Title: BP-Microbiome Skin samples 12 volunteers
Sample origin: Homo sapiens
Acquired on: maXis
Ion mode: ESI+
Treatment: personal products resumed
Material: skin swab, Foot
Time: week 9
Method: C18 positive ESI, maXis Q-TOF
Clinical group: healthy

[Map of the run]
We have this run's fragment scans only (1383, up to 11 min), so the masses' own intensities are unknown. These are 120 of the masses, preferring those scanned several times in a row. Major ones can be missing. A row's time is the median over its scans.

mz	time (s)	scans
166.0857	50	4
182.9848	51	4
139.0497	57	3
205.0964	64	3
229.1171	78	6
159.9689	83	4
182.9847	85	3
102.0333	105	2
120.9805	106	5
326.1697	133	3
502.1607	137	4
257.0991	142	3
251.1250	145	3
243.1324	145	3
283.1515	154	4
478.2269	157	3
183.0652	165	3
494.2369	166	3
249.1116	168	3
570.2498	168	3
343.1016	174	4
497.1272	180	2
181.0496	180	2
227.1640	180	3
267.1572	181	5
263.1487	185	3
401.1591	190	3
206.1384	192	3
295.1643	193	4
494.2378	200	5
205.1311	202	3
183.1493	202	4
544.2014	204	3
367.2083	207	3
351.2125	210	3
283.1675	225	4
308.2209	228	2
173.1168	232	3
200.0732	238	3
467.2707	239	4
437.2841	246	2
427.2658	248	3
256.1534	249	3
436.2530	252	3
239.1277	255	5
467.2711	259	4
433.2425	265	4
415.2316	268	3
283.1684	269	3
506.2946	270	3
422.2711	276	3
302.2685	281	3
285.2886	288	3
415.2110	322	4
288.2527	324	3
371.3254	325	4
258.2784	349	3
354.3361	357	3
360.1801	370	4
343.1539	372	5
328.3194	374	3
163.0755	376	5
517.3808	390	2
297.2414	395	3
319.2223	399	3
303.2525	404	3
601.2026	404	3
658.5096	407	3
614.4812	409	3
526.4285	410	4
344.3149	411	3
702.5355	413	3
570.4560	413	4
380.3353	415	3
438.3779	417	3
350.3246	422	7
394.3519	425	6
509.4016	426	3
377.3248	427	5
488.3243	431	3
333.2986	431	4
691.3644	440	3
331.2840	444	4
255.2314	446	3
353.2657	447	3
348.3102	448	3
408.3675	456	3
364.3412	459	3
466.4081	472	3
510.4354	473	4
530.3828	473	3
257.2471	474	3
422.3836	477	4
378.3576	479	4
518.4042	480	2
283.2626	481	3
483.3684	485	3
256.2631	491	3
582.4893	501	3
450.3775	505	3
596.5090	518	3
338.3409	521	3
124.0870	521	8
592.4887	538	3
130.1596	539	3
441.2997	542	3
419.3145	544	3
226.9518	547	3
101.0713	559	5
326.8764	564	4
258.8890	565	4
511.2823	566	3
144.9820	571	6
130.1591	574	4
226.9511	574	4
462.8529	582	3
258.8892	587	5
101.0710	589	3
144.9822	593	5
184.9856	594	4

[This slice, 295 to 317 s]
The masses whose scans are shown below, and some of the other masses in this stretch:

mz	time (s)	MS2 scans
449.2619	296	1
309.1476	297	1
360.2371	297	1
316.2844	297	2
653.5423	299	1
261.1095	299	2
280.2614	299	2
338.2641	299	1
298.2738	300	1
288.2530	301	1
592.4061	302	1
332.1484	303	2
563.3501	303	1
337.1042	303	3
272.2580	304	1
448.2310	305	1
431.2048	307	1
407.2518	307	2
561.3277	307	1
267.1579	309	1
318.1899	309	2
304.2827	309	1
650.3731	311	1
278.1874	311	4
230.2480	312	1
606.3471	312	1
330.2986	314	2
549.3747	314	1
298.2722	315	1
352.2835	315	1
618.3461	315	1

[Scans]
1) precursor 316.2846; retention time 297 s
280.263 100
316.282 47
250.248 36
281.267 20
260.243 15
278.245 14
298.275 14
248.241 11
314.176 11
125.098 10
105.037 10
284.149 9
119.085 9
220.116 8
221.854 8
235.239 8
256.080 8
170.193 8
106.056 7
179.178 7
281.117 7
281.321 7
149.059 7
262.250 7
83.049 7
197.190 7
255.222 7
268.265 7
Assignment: Tentative composition C18H38NO3+.

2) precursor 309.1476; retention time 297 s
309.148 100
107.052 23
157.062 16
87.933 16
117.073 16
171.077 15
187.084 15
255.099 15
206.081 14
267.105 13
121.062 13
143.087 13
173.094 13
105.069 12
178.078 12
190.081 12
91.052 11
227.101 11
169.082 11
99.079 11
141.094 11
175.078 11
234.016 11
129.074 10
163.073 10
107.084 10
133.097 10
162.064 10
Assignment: Tentative composition C20H21O3+. This scan alone may not settle the call. Some main peaks are unassigned, so the spectrum may be mixed.

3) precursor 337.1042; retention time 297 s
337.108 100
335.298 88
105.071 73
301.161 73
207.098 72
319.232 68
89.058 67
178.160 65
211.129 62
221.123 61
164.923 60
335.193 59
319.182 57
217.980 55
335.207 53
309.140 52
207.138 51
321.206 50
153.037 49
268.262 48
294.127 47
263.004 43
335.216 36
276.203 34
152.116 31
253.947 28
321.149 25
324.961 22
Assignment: Tentative composition C18H18NaO5+. This ion alone may not settle the call. Some main peaks are unassigned, so the spectrum may be mixed.

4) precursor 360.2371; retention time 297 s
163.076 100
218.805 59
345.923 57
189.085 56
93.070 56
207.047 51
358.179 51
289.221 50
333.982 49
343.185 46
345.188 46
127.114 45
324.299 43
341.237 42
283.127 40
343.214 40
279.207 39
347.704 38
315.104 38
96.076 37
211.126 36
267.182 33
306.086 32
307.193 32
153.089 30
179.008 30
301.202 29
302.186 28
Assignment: The ion is C16H35NNaO6+. This ion alone may not settle the call. Some main peaks are unassigned, so the spectrum may be mixed.

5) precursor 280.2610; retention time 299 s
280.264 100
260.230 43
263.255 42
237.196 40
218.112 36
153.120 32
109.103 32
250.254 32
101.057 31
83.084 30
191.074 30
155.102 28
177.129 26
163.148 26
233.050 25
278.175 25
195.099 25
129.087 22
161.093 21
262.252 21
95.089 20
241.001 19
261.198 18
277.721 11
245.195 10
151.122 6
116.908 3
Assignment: Tentative composition C18H34NO+. This scan alone may not settle the call. Some main peaks are unassigned, so the spectrum may be mixed.

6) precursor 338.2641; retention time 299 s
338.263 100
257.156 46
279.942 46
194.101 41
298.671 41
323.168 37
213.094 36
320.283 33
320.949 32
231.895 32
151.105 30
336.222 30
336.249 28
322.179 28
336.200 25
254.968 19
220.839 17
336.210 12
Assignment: Tentative composition C18H37NNaO3+. This ion alone may not settle the call. Some main peaks are unassigned, so the spectrum may be mixed.

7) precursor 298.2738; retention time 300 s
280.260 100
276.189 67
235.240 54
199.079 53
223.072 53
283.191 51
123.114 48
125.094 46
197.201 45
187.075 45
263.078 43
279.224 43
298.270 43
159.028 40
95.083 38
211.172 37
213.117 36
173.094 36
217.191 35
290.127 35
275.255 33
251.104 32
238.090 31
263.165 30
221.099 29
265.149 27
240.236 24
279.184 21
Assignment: Tentative composition C18H36NO2+. Some main peaks are unassigned, so the spectrum may be mixed.

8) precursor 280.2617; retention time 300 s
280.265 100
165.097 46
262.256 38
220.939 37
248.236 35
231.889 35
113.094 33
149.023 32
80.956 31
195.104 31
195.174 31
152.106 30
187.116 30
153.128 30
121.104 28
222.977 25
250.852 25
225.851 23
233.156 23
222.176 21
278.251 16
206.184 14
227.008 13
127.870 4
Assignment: Tentative composition C18H34NO+. This scan alone may not settle the call. Some main peaks are unassigned, so the spectrum may be mixed.

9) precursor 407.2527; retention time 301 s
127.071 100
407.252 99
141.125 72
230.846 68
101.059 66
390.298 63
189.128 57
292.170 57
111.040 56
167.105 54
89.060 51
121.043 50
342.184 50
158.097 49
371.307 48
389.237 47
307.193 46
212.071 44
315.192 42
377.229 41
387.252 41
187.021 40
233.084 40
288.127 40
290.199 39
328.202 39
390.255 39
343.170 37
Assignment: Low-mass fragments fit 158.097 C11H12N+, 89.060 C4H9O2+. Possible markers: 89.060 (polyethylene glycol unit). Formula: undetermined. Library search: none.

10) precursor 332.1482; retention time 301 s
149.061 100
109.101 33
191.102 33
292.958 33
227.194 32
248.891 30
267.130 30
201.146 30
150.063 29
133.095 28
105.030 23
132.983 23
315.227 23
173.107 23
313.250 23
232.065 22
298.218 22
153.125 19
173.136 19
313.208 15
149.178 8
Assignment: Tentative composition C18H22NO5+. This scan alone may not settle the call. Some main peaks are unassigned, so the spectrum may be mixed.

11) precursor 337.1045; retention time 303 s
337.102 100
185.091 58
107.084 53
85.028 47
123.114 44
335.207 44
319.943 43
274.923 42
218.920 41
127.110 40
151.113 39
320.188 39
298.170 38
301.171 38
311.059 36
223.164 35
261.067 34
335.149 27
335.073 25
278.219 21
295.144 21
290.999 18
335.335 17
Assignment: Tentative composition C18H18NaO5+. This ion alone may not settle the call. Some main peaks are unassigned, so the spectrum may be mixed.

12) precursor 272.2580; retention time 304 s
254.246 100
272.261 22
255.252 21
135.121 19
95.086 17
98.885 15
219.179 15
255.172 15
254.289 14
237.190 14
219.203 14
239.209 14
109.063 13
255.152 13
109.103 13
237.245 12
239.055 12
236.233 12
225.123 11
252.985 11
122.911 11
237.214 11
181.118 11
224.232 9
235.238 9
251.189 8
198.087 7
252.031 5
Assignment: The ion is C16H34NO2+. Some main peaks are unassigned, so the spectrum may be mixed.

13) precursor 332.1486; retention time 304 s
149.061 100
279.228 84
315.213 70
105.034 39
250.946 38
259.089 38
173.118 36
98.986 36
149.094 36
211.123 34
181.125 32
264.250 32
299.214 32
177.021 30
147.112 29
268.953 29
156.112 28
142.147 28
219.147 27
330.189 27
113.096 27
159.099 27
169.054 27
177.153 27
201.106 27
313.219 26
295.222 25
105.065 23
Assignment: Tentative composition C18H22NO5+. This scan alone may not settle the call. Some main peaks are unassigned, so the spectrum may be mixed.

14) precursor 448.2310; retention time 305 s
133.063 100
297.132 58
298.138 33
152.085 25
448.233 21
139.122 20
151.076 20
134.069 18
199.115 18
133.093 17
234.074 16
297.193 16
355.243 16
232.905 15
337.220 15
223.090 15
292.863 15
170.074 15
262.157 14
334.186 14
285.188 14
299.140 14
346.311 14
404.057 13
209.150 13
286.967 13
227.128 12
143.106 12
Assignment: Tentative composition C24H34NO7+. This ion alone may not settle the call. Some main peaks are unassigned, so the spectrum may be mixed.

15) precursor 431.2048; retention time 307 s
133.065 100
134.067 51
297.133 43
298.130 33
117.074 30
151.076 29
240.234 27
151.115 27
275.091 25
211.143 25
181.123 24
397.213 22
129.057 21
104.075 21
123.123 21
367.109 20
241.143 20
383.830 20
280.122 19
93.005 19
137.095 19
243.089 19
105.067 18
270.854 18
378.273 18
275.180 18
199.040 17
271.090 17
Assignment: The ion is C24H31O7+. This scan alone may not settle the call. Some main peaks are unassigned, so the spectrum may be mixed.

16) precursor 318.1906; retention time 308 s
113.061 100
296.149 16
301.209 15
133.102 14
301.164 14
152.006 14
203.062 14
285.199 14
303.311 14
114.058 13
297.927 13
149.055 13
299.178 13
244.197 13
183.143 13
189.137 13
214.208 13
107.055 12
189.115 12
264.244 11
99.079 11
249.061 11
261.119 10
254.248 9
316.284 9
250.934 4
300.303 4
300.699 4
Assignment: Mass differences fit NH3 to 301.164. Low-mass fragments fit 113.061 C6H9O2+. Formula candidates: C15H28NO6+, score 0.29. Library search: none.

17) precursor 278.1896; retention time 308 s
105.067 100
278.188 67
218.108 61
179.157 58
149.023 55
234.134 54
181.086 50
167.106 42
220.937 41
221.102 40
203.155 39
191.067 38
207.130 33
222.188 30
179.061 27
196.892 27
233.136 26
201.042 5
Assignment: Tentative composition C20H24N+. This scan alone may not settle the call. Some main peaks are unassigned, so the spectrum may be mixed.

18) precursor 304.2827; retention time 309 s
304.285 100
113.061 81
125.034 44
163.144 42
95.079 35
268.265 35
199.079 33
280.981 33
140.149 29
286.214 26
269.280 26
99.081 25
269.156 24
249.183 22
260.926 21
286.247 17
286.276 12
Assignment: Tentative composition C17H38NO3+. This scan alone may not settle the call. Some main peaks are unassigned, so the spectrum may be mixed.

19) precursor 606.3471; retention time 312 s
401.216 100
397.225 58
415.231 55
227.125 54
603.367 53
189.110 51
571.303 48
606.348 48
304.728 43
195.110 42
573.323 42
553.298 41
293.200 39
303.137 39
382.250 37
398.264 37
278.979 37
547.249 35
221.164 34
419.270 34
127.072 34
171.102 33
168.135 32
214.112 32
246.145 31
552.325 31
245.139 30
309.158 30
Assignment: The ion is C29H52NO12+. This scan alone may not settle the call.

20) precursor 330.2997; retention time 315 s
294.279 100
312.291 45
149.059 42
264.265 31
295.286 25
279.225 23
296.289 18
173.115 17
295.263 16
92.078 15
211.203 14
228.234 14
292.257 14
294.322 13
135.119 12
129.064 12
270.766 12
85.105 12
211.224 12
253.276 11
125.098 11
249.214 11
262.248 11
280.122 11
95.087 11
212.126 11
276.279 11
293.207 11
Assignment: Tentative composition C19H40NO3+. Some main peaks are unassigned, so the spectrum may be mixed.

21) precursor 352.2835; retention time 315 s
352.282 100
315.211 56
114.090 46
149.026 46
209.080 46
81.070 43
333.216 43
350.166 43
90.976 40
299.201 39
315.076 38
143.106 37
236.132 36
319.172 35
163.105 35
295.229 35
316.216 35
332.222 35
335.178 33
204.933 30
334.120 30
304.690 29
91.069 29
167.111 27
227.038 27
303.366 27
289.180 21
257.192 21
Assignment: Tentative composition C21H38NO3+. This scan alone may not settle the call. Some main peaks are unassigned, so the spectrum may be mixed.

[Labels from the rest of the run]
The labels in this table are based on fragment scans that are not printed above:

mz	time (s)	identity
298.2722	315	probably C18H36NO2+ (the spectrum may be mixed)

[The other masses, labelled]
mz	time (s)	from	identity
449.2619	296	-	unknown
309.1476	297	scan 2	tentatively C20H21O3+ (the spectrum may be mixed)
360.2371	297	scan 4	probably C16H35NNaO6+ (the spectrum may be mixed)
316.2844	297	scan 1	tentatively C18H38NO3+
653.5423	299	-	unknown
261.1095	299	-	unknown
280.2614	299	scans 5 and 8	tentatively C18H34NO+ (the spectrum may be mixed)
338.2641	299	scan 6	tentatively C18H37NNaO3+ (the spectrum may be mixed)
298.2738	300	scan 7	tentatively C18H36NO2+ (the spectrum may be mixed)
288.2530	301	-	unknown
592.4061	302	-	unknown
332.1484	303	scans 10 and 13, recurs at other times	tentatively C18H22NO5+ (the spectrum may be mixed) (perhaps background, or a peak's tail)
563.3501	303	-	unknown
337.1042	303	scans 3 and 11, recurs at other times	tentatively C18H18NaO5+ (the spectrum may be mixed) (perhaps background, or a peak's tail)
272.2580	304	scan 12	probably C16H34NO2+ (the spectrum may be mixed)
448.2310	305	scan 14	tentatively C24H34NO7+ (the spectrum may be mixed)
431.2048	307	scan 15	probably C24H31O7+ (the spectrum may be mixed)
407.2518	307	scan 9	unknown
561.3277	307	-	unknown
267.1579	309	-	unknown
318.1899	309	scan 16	unknown
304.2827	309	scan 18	tentatively C17H38NO3+ (the spectrum may be mixed)
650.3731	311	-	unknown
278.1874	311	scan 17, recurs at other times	tentatively C20H24N+ (the spectrum may be mixed) (perhaps background, or a peak's tail)
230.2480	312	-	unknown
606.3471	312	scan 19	probably C29H52NO12+
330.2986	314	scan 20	tentatively C19H40NO3+ (the spectrum may be mixed)
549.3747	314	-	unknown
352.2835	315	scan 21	tentatively C21H38NO3+ (the spectrum may be mixed)
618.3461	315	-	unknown